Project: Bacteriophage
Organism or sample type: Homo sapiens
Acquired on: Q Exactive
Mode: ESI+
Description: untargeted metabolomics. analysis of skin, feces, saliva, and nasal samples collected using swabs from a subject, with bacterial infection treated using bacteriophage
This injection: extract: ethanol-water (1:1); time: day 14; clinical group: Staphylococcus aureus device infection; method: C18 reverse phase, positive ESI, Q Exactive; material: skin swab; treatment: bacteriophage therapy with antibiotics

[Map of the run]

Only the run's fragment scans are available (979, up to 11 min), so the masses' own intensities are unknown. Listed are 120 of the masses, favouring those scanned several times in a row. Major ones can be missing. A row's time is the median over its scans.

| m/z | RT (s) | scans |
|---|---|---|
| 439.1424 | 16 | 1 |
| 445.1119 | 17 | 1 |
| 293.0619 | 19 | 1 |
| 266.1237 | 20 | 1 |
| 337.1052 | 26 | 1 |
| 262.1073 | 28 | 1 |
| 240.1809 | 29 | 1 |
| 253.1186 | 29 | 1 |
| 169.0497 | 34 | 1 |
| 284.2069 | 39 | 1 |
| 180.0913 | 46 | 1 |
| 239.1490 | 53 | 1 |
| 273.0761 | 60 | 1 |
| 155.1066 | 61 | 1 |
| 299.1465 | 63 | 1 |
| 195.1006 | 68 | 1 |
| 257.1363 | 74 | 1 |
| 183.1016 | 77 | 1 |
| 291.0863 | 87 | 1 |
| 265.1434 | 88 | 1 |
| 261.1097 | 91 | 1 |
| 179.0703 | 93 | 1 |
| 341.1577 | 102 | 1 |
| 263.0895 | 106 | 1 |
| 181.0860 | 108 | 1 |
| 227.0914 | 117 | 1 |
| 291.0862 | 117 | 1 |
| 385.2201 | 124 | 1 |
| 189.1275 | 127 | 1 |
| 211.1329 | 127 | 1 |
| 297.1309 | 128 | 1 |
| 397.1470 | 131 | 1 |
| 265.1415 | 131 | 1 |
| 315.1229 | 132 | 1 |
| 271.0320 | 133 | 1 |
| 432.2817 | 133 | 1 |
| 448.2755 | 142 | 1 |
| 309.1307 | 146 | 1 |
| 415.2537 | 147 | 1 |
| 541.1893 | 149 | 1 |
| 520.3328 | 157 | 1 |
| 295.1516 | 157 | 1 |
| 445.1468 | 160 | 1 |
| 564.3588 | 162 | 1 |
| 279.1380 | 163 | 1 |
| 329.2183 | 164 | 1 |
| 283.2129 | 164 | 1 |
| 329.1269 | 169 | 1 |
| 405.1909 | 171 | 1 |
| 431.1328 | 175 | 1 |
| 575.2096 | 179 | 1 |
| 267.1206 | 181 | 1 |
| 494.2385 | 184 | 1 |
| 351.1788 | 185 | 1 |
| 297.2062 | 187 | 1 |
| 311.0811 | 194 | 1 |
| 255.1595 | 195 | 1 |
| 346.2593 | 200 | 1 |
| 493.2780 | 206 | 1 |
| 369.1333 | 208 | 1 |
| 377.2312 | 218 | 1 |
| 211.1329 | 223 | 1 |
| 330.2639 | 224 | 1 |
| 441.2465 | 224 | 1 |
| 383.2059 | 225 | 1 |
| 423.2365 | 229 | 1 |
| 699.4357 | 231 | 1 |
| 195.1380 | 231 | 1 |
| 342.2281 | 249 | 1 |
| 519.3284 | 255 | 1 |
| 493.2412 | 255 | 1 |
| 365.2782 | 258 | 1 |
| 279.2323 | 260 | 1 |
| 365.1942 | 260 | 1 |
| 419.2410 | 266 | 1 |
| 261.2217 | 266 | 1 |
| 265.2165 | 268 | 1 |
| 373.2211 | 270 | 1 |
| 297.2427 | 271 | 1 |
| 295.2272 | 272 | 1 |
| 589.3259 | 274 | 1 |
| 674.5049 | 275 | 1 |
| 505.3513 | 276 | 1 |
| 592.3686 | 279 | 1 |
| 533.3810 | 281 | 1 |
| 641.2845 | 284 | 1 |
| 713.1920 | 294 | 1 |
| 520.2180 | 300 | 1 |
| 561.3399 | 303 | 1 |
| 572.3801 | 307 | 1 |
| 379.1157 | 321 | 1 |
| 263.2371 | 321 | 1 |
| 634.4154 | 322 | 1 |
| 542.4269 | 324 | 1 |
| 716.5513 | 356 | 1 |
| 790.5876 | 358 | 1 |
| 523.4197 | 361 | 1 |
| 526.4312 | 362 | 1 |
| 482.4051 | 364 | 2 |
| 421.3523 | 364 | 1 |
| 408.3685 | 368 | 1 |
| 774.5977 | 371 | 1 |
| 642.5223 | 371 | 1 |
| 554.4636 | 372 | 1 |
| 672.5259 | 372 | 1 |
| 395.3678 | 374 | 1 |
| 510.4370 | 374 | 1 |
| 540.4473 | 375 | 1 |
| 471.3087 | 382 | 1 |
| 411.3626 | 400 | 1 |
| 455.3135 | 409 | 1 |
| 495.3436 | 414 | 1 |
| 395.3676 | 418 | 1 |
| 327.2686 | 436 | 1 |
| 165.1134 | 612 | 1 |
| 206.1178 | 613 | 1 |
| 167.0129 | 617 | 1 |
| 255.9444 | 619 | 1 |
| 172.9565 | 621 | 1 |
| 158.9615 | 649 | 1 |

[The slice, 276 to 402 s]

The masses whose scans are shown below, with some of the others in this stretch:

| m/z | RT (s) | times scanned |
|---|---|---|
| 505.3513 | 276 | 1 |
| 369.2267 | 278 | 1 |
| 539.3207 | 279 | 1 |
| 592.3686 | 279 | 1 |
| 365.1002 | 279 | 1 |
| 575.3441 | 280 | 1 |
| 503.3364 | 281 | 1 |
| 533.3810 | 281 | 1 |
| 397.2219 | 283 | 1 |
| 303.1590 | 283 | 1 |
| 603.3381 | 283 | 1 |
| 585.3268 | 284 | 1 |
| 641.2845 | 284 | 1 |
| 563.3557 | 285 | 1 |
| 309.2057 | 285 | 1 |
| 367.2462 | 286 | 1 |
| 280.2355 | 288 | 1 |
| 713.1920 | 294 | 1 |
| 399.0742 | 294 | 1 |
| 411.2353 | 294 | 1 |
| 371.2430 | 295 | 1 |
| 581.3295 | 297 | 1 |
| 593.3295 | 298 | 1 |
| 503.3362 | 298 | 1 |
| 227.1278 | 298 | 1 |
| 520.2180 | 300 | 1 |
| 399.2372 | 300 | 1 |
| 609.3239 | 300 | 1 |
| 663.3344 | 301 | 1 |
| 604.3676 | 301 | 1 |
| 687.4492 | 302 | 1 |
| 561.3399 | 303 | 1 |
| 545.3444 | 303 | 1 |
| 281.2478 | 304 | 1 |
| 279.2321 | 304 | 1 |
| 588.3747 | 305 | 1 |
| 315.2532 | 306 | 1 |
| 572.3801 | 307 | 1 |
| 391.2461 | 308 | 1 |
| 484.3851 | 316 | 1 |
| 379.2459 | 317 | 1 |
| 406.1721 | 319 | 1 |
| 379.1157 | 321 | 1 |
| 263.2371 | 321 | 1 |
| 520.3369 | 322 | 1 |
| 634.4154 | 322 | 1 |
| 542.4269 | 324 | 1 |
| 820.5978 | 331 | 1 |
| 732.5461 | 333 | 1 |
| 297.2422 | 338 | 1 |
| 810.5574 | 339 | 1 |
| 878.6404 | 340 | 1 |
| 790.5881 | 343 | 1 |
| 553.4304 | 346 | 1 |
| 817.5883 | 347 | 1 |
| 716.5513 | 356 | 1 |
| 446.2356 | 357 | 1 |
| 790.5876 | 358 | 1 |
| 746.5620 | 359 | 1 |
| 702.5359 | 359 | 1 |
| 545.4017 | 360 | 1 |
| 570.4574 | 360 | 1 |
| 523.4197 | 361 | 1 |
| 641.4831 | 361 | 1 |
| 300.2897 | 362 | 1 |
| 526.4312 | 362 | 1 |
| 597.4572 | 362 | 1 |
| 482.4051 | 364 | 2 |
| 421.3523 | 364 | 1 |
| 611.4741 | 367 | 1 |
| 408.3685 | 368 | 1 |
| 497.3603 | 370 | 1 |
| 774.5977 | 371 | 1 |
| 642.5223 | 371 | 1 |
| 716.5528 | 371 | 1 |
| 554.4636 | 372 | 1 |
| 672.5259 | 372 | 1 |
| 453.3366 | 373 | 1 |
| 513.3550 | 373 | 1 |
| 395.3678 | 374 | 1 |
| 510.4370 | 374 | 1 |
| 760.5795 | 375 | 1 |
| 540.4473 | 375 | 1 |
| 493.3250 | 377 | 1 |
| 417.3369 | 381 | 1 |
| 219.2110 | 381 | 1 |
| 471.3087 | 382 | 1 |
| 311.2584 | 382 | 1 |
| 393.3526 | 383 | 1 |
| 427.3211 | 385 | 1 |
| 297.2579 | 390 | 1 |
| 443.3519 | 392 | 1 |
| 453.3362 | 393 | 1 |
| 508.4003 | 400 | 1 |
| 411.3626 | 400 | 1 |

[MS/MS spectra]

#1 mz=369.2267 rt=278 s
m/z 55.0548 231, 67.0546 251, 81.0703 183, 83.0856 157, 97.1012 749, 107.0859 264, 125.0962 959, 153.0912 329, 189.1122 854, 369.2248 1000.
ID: Ranked ion formulas (unconfirmed): C20H33O6+, score 0.70. If C20H33O6+: fragments: 189.1122 C9H17O4+, 153.0912 C9H13O2+, 125.0962 C8H13O+, 107.0859 C8H11+, 97.1012 C7H13+, 83.0856 C6H11+, 81.0703 C6H9+, 67.0546 C5H7+, 55.0548 C4H7+. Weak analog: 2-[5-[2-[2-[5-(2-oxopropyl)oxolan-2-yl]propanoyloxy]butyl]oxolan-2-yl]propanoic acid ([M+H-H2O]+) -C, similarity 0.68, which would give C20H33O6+.

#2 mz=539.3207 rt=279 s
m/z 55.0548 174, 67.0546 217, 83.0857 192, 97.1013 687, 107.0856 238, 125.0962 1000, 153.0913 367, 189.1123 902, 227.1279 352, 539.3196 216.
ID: Best ion formula, uncertain: C29H47O9+. Another ion of the same compound would help confirm this. Confidence 0.69.
Peak formulas, by exact mass: m/z 55.0548 C4H7+ | m/z 67.0546 C5H7+ | m/z 83.0857 C6H11+ | m/z 97.1013 C7H13+ | m/z 107.0856 C8H11+ | m/z 125.0962 C8H13O+ | m/z 153.0913 C9H13O2+ | m/z 189.1123 C9H17O4+ | m/z 227.1279 C12H19O4+ | m/z 539.3196 C29H47O9+ precursor

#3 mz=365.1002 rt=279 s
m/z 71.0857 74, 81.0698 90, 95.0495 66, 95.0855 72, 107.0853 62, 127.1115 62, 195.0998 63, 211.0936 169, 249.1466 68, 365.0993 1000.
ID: Best ion formula, uncertain: C19H18NaO6+. This scan alone may not settle the call. Confidence 0.75.
Peak formulas, by exact mass: m/z 71.0857 C5H11+ | m/z 81.0698 C6H9+ | m/z 95.0495 C6H7O+ | m/z 95.0855 C7H11+ | m/z 107.0853 C8H11+ | m/z 365.0993 C19H18NaO6+ precursor
Possible structures for C19H18O6 [M+Na]+ (probability): COc1cc(C(=O)C=Cc2ccc(C(=O)O)cc2)cc(OC)c1OC 12% | COc1cc(OC)c(C(=O)C=Cc2cccc(C(=O)O)c2)c(OC)c1 6% | COc1ccc(C=CC(=O)c2cc(C(=O)O)c(OC)cc2OC)cc1 4% | COc1cc(OC)c(C(=O)C=Cc2ccc(C(=O)O)cc2)c(OC)c1 3% | other 75%

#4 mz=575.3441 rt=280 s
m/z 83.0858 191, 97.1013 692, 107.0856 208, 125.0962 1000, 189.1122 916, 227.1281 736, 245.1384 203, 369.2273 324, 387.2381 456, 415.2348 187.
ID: Best ion formula, uncertain: C29H51O11+.
Peak formulas, by exact mass: m/z 83.0858 C6H11+ | m/z 97.1013 C7H13+ | m/z 107.0856 C8H11+ | m/z 125.0962 C8H13O+ | m/z 189.1122 C9H17O4+ | m/z 227.1281 C12H19O4+ | m/z 245.1384 C12H21O5+ | m/z 369.2273 C20H33O6+ | m/z 387.2381 C20H35O7+

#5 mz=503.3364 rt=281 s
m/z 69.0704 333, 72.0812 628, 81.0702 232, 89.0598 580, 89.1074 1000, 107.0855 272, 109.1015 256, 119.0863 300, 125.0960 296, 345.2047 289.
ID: Best ion formula, uncertain: C30H47O6+. Confidence 0.55.
Peak formulas, by exact mass: m/z 69.0704 C5H9+ | m/z 81.0702 C6H9+ | m/z 107.0855 C8H11+ | m/z 109.1015 C8H13+ | m/z 119.0863 C9H11+ | m/z 125.0960 C8H13O+

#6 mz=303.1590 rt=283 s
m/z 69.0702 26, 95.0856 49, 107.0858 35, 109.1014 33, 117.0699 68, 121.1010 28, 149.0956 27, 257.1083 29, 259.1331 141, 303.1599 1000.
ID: Best ion formula, uncertain: C18H23O4+. This scan alone may not settle the call. Confidence 0.78.
Peak formulas, by exact mass: m/z 69.0702 C5H9+ | m/z 95.0856 C7H11+ | m/z 107.0858 C8H11+ | m/z 109.1014 C8H13+ | m/z 117.0699 C9H9+ | m/z 121.1010 C9H13+ | m/z 149.0956 C10H13O+ | m/z 259.1331 C16H19O3+ (loss of C2H4O) | m/z 303.1599 C18H23O4+ precursor

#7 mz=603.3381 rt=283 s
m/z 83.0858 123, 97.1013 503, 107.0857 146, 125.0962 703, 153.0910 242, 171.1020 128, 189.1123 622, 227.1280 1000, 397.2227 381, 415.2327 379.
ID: Best ion formula, uncertain: C30H51O12+.
Peak formulas, by exact mass: m/z 83.0858 C6H11+ | m/z 97.1013 C7H13+ | m/z 107.0857 C8H11+ | m/z 125.0962 C8H13O+ | m/z 153.0910 C9H13O2+ | m/z 171.1020 C9H15O3+ | m/z 189.1123 C9H17O4+ | m/z 227.1280 C12H19O4+ | m/z 397.2227 C21H33O7+ | m/z 415.2327 C21H35O8+

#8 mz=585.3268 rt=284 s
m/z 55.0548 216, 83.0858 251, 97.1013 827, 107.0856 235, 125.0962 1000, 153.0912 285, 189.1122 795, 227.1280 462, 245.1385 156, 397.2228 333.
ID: Best ion formula, uncertain: C30H49O11+. Confidence 0.88.
Peak formulas, by exact mass: m/z 55.0548 C4H7+ | m/z 83.0858 C6H11+ | m/z 97.1013 C7H13+ | m/z 107.0856 C8H11+ | m/z 125.0962 C8H13O+ | m/z 153.0912 C9H13O2+ | m/z 189.1122 C9H17O4+ | m/z 227.1280 C12H19O4+ | m/z 245.1385 C12H21O5+ | m/z 397.2228 C21H33O7+

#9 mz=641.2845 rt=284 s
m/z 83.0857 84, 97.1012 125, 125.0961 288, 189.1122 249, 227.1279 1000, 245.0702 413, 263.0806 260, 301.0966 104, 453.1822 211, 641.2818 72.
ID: Small ions: 125.0961 C8H13O+, 97.1012 C7H13+, 83.0857 C6H11+.

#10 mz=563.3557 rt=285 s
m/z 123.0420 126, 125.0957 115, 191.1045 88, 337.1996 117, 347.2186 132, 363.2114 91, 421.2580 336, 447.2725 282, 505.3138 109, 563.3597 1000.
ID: No annotation.

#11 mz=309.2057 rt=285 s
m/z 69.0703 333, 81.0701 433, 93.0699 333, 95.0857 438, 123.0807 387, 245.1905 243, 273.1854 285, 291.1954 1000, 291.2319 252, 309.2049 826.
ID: A weak lead: FA 18:4;O2, C18H28O4, [M+H]+. Confidence 0.56.
Peak formulas, by exact mass: m/z 69.0703 C5H9+ | m/z 81.0701 C6H9+ | m/z 93.0699 C7H9+ | m/z 95.0857 C7H11+ | m/z 123.0807 C8H11O+ | m/z 245.1905 C17H25O+ (loss of CH2O2 + H2O) | m/z 273.1854 C18H25O2+ (loss of 2 H2O) | m/z 291.1954 C18H27O3+ (loss of H2O) | m/z 309.2049 C18H29O4+ precursor

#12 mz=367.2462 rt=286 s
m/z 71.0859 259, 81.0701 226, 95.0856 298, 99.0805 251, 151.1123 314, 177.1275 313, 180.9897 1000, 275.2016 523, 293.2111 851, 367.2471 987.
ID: Best ion formula, uncertain: C21H35O5+. Confidence 0.54.
Peak formulas, by exact mass: m/z 71.0859 C5H11+ | m/z 81.0701 C6H9+ | m/z 95.0856 C7H11+ | m/z 99.0805 C6H11O+ | m/z 151.1123 C10H15O+ | m/z 177.1275 C12H17O+ | m/z 275.2016 C18H27O2+ (loss of C3H8O3) | m/z 293.2111 C18H29O3+ (loss of C3H6O2) | m/z 367.2471 C21H35O5+ precursor

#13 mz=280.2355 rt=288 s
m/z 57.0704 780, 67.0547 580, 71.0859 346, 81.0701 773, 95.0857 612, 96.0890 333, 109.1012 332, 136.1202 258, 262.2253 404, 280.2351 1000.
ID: The ion is C18H31O2+. Confidence 0.98. Class: Fatty Acyls. What was isolated is the M+1 isotope of that ion.

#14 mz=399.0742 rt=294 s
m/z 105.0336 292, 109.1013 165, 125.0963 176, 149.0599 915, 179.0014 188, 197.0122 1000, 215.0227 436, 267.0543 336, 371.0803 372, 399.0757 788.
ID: Neutral losses: CO to 371.0803. Ranked ion formulas (unconfirmed): C17H19O9S+, score 0.86. If right, neutral C17H18O9S, [M+H]+. If C17H19O9S+: fragment formulas: 371.0803 C16H19O8S+, 267.0543 C9H15O7S+, 215.0227 C5H11O7S+, 197.0122 C5H9O6S+, 179.0014 C5H7O5S+, 149.0599 C9H9O2+, 125.0963 C8H13O+, 109.1013 C8H13+, 105.0336 C7H5O+.

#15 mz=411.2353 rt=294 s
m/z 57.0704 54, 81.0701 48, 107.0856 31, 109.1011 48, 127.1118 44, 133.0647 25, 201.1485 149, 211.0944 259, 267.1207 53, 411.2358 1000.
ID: Best ion formula, uncertain: C20H36NaO7+.
Peak formulas, by exact mass: m/z 57.0704 C4H9+ | m/z 81.0701 C6H9+ | m/z 107.0856 C8H11+ | m/z 109.1011 C8H13+ | m/z 127.1118 C8H15O+ | m/z 133.0647 C9H9O+ | m/z 201.1485 C11H21O3+ | m/z 211.0944 C9H16NaO4+ | m/z 267.1207 C12H20NaO5+ | m/z 411.2358 C20H36NaO7+ precursor

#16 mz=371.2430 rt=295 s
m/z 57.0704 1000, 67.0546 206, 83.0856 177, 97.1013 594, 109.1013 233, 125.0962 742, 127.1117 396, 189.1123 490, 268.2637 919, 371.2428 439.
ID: Best ion formula, uncertain: C20H35O6+.
Peak formulas, by exact mass: m/z 57.0704 C4H9+ | m/z 67.0546 C5H7+ | m/z 83.0856 C6H11+ | m/z 97.1013 C7H13+ | m/z 109.1013 C8H13+ | m/z 125.0962 C8H13O+ | m/z 127.1117 C8H15O+ | m/z 189.1123 C9H17O4+ | m/z 371.2428 C20H35O6+ precursor

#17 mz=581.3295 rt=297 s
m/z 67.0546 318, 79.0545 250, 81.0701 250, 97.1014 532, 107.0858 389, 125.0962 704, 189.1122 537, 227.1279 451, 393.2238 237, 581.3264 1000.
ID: Small ions: 125.0962 C8H13O+, 107.0858 C8H11+, 97.1014 C7H13+, 81.0701 C6H9+, 79.0545 C6H7+, 67.0546 C5H7+. Ranked ion formulas (unconfirmed): C26H49N2O12+, score 0.12.

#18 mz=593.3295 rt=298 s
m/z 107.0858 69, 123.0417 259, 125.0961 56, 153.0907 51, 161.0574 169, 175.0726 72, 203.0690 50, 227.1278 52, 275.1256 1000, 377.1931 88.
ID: Best ion formula, uncertain: C30H50NaO10+. Another ion of the same compound would help confirm this. Confidence 0.56.
Peak formulas, by exact mass: m/z 107.0858 C8H11+ | m/z 123.0417 C5H8NaO2+ | m/z 125.0961 C8H13O+ | m/z 153.0907 C9H13O2+ | m/z 161.0574 C8H10NaO2+ | m/z 175.0726 C9H12NaO2+ | m/z 203.0690 C10H12NaO3+ | m/z 227.1278 C12H19O4+ | m/z 275.1256 C14H20NaO4+ | m/z 377.1931 C19H30NaO6+

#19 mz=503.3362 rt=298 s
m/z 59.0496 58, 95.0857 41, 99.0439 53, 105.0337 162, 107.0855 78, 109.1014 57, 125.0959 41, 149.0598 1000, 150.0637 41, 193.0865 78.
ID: Ranked ion formulas (unconfirmed): C30H47O6+, score 0.72. If C30H47O6+: peaks explained: 193.0865 C11H13O3+, 149.0598 C9H9O2+, 125.0959 C8H13O+, 109.1014 C8H13+, 107.0855 C8H11+, 105.0337 C7H5O+, 99.0439 C5H7O2+, 95.0857 C7H11+, 59.0496 C3H7O+.

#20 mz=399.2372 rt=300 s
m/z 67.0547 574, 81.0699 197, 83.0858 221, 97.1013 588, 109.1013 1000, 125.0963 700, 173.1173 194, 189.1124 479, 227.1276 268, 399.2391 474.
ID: Likely formula C21H34O7 ([M+H]+, ion C21H35O7+). Confidence 0.72.
Peak formulas, by exact mass: m/z 67.0547 C5H7+ | m/z 81.0699 C6H9+ | m/z 83.0858 C6H11+ | m/z 97.1013 C7H13+ | m/z 109.1013 C8H13+ | m/z 125.0963 C8H13O+ | m/z 173.1173 C9H17O3+ | m/z 189.1124 C9H17O4+ | m/z 227.1276 C12H19O4+ | m/z 399.2391 C21H35O7+ precursor

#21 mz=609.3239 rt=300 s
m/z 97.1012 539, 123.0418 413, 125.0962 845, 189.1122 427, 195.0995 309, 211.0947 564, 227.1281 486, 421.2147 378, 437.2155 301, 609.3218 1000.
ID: Best ion formula, uncertain: C30H50NaO11+.
Peak formulas, by exact mass: m/z 97.1012 C7H13+ | m/z 123.0418 C5H8NaO2+ | m/z 125.0962 C8H13O+ | m/z 189.1122 C9H17O4+ | m/z 195.0995 C9H16NaO3+ | m/z 211.0947 C9H16NaO4+ | m/z 227.1281 C12H19O4+ | m/z 437.2155 C21H34NaO8+ | m/z 609.3218 C30H50NaO11+ precursor

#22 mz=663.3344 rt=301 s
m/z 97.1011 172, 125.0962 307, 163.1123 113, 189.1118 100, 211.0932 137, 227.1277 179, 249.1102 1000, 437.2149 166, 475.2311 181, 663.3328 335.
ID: Best ion formula, uncertain: C33H52NaO12+. Confidence 0.57.
Peak formulas, by exact mass: m/z 97.1011 C7H13+ | m/z 125.0962 C8H13O+ | m/z 163.1123 C11H15O+ | m/z 189.1118 C9H17O4+ | m/z 227.1277 C12H19O4+ | m/z 249.1102 C12H18NaO4+ | m/z 437.2149 C21H34NaO8+ | m/z 475.2311 C24H36NaO8+ | m/z 663.3328 C33H52NaO12+ precursor

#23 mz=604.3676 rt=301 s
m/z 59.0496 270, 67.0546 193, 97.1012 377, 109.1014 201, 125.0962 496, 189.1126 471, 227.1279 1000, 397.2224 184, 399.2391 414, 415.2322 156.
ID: Best ion formula, uncertain: C30H54NO11+.
Peak formulas, by exact mass: m/z 59.0496 C3H7O+ | m/z 67.0546 C5H7+ | m/z 97.1012 C7H13+ | m/z 109.1014 C8H13+ | m/z 125.0962 C8H13O+ | m/z 189.1126 C9H17O4+ | m/z 227.1279 C12H19O4+ | m/z 397.2224 C21H33O7+ | m/z 399.2391 C21H35O7+ | m/z 415.2322 C21H35O8+

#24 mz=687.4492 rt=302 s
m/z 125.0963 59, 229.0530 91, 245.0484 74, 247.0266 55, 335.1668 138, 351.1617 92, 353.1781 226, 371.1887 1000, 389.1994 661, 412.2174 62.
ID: Small ions: 125.0963 C8H13O+. Ranked ion formulas (unconfirmed): C37H67O9S+, score 0.11.

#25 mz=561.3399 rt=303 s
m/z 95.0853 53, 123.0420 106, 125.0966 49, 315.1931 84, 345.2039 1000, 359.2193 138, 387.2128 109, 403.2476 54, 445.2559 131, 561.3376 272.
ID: Best ion formula, uncertain: C28H45N6O6+. Confidence 0.54.
Peak formulas, by exact mass: m/z 95.0853 C7H11+ | m/z 125.0966 C8H13O+ | m/z 315.1931 C16H23N6O+ | m/z 345.2039 C17H25N6O2+ | m/z 359.2193 C18H27N6O2+ | m/z 387.2128 C16H29N5O6+• | m/z 403.2476 C24H35O5+ | m/z 445.2559 C22H33N6O4+ | m/z 561.3376 C28H45N6O6+ precursor
Possible structures for C28H44N6O6 [M+H]+ (probability): COC(=O)c1cc(N2CCN(C(=O)OC(C)(C)C)C3(CC3)C2)nc(N2CCCN(C(=O)OC(C)(C)C)CC2C)n1 17% | other 83%

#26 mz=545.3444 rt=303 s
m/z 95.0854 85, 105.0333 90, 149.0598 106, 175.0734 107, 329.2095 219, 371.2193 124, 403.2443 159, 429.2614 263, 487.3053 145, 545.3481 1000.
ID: Small ions: 95.0854 C7H11+.

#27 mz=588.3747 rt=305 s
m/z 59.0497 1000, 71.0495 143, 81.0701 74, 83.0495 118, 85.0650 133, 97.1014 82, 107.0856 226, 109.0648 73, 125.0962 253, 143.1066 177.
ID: Best ion formula, uncertain: C30H54NO10+. Confidence 0.51.
Peak formulas, by exact mass: m/z 59.0497 C3H7O+ | m/z 71.0495 C4H7O+ | m/z 81.0701 C6H9+ | m/z 83.0495 C5H7O+ | m/z 85.0650 C5H9O+ | m/z 97.1014 C7H13+ | m/z 107.0856 C8H11+ | m/z 109.0648 C7H9O+ | m/z 125.0962 C8H13O+ | m/z 143.1066 C8H15O2+

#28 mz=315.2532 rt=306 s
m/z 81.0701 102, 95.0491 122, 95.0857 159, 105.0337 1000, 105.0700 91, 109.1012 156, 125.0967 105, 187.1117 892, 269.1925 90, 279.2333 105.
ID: Best ion formula, uncertain: C18H35O4+. Confidence 0.78.
Peak formulas, by exact mass: m/z 81.0701 C6H9+ | m/z 95.0491 C6H7O+ | m/z 95.0857 C7H11+ | m/z 105.0337 C7H5O+ | m/z 105.0700 C8H9+ | m/z 109.1012 C8H13+ | m/z 125.0967 C8H13O+

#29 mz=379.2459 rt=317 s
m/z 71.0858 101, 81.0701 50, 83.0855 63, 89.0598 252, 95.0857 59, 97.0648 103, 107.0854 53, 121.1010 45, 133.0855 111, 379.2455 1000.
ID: Best ion formula, uncertain: C20H36NaO5+. Another ion of the same compound would help confirm this. Confidence 0.51.
Peak formulas, by exact mass: m/z 71.0858 C5H11+ | m/z 81.0701 C6H9+ | m/z 83.0855 C6H11+ | m/z 95.0857 C7H11+ | m/z 97.0648 C6H9O+ | m/z 107.0854 C8H11+ | m/z 121.1010 C9H13+ | m/z 379.2455 C20H36NaO5+ precursor

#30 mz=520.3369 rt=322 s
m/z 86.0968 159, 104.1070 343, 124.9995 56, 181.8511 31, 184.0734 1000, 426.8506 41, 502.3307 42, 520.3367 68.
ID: Small ions: 104.1070 C5H14NO+, 86.0968 C5H12N+. Commonly read as 104.1070 (choline), though other structures fit. Ranked ion formulas (unconfirmed): C24H52NNaO7P+, score 0.41.

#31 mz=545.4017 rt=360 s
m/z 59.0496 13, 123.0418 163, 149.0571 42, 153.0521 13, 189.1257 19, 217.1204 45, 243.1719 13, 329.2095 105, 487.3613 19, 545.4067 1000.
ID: Small ions: 59.0496 C3H7O+.

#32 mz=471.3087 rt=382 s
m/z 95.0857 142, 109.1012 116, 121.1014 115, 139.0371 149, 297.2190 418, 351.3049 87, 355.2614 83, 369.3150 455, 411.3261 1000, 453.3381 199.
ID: Small ions: 121.1014 C9H13+, 109.1012 C8H13+, 95.0857 C7H11+.

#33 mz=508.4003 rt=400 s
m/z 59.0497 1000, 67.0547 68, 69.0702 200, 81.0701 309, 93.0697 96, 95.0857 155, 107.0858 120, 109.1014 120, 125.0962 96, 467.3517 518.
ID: Small ions: 125.0962 C8H13O+, 109.1014 C8H13+, 107.0858 C8H11+, 95.0857 C7H11+, 93.0697 C7H9+, 81.0701 C6H9+, 69.0702 C5H9+, 67.0547 C5H7+, 59.0497 C3H7O+.

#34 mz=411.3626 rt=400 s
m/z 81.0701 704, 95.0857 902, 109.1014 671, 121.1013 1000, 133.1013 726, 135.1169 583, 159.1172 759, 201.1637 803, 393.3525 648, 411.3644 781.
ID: The ion is C29H47O+. Confidence 1.00. Class: Steroids and steroid derivatives.
Peak formulas, by exact mass: m/z 81.0701 C6H9+ | m/z 95.0857 C7H11+ | m/z 109.1014 C8H13+ | m/z 121.1013 C9H13+ | m/z 133.1013 C10H13+ | m/z 135.1169 C10H15+ | m/z 159.1172 C12H15+ | m/z 201.1637 C15H21+ | m/z 393.3525 C29H45+ (loss of H2O) | m/z 411.3644 C29H47O+ precursor

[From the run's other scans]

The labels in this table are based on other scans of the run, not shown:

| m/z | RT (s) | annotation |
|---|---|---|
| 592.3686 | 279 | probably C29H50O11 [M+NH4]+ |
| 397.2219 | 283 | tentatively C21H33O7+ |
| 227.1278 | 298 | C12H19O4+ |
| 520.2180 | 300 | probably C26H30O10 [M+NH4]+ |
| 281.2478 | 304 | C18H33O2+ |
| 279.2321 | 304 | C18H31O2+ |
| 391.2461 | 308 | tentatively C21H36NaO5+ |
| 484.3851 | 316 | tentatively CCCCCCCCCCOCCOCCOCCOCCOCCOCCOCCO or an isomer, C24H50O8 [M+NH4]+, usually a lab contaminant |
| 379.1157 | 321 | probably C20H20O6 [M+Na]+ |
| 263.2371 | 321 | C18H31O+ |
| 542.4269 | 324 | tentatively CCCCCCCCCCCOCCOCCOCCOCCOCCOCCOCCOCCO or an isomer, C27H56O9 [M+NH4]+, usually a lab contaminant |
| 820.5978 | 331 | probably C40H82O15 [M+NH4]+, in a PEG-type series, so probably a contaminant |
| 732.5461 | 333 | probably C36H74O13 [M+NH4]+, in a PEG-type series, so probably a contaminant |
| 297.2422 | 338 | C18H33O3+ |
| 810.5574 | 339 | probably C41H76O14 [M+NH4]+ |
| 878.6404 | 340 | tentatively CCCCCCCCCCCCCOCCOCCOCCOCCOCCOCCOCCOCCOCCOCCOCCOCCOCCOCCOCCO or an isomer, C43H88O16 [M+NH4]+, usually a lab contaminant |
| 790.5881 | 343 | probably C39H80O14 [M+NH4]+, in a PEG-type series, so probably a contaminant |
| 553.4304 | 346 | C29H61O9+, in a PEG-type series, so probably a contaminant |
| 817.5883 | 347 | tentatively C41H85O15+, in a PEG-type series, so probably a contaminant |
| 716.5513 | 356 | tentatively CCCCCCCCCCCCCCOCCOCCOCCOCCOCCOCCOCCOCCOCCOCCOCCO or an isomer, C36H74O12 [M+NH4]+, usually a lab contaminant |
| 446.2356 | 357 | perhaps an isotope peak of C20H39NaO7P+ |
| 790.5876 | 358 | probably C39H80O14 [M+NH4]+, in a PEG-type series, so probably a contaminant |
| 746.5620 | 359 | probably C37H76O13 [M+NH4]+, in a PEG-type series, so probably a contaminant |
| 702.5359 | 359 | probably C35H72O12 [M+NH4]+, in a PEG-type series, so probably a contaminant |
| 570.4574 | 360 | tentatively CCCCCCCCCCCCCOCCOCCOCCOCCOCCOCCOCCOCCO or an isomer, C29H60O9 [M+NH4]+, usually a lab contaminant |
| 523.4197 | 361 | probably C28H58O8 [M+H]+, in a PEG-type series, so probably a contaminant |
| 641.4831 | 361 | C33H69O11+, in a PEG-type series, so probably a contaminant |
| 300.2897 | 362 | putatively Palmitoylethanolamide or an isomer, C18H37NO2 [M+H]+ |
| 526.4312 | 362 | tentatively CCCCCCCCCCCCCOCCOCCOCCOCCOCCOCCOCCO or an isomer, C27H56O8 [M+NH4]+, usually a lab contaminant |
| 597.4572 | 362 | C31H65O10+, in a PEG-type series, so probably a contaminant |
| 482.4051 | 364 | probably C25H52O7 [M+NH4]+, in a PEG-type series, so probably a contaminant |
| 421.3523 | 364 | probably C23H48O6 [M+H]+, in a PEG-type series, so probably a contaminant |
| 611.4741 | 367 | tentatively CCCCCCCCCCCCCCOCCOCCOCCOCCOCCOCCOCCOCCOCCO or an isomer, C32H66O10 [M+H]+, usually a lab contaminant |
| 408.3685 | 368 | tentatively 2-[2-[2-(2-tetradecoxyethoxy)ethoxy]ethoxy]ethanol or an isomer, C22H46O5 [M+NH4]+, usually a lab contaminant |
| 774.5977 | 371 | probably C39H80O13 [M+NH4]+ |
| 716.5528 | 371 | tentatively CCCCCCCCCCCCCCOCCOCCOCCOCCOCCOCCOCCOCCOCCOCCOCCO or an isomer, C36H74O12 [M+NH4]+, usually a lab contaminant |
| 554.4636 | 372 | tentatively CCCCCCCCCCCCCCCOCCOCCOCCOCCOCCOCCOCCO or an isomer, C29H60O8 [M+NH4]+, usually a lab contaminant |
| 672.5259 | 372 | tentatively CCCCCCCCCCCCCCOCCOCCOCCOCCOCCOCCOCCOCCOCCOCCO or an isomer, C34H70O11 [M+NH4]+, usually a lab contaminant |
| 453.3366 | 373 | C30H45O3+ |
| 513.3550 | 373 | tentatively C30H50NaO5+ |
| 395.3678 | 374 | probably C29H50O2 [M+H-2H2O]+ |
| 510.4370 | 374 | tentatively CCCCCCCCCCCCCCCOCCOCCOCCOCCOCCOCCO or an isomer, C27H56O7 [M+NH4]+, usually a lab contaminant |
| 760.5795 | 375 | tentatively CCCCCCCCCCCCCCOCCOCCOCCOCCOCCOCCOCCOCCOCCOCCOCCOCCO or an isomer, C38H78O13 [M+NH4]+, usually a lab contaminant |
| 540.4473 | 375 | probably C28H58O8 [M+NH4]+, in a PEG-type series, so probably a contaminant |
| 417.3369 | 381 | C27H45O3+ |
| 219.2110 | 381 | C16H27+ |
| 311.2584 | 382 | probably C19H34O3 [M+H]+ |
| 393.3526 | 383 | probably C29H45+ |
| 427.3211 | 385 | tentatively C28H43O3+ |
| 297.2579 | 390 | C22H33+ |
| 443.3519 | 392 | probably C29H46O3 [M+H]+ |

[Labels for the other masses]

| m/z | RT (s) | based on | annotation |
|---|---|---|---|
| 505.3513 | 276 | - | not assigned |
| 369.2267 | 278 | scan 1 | not assigned |
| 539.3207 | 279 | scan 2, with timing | probably [M+H-2H2O]+ of the molecule that gives 592.3686 (C29H50O11) |
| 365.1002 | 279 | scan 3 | tentatively C19H18NaO6+ |
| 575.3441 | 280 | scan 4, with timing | probably [M+H]+ of the molecule that gives 592.3686 (C29H50O11) |
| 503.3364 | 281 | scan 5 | tentatively C30H47O6+ |
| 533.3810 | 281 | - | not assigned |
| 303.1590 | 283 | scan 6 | tentatively C18H23O4+ |
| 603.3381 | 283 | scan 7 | tentatively C30H51O12+ |
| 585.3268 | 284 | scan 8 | tentatively C30H49O11+ |
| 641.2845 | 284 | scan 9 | not assigned |
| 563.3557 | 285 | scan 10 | not assigned |
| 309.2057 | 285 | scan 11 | tentatively FA 18:4;O2, C18H28O4 [M+H]+ |
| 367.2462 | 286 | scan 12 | tentatively C21H35O5+ |
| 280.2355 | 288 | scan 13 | perhaps an isotope peak of C18H31O2+ |
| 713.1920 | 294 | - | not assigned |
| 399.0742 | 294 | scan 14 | not assigned |
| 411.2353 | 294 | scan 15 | tentatively C20H36NaO7+ |
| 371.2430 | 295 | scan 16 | tentatively C20H35O6+ |
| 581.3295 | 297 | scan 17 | not assigned |
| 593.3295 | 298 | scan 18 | tentatively C30H50NaO10+ |
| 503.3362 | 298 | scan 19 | not assigned |
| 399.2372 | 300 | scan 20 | probably C21H34O7 [M+H]+ |
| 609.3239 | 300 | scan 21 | tentatively C30H50NaO11+ |
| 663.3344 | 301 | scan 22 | tentatively C33H52NaO12+ |
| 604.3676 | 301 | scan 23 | tentatively C30H54NO11+ |
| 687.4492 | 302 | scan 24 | not assigned |
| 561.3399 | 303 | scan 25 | tentatively C28H45N6O6+ |
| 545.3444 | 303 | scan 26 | not assigned |
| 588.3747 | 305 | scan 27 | tentatively C30H54NO10+ |
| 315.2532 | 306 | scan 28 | tentatively C18H35O4+ |
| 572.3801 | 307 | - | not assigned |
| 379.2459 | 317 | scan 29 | tentatively C20H36NaO5+ |
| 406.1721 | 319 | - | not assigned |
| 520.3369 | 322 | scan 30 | not assigned |
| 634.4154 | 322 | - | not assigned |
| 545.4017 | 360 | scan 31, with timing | probably [M+Na]+ of the molecule that gives 523.4197 (C28H58O8), in a PEG-type series, so probably a contaminant |
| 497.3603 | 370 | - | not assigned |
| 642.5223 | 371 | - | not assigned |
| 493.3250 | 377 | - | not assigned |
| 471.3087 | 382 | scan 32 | not assigned |
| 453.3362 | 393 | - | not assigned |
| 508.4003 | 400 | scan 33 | not assigned |
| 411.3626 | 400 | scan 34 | C29H47O+ |

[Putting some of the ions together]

- At 279 s, 3 masses probably come from one molecule, C29H50O11: 592.3686 [M+NH4]+, 575.3441 [M+H]+ and 539.3207 [M+H-2H2O]+.
- At 361 s, 2 masses probably come from one molecule, C28H58O8, in a PEG-type series, so probably a contaminant: 523.4197 [M+H]+ and 545.4017 [M+Na]+.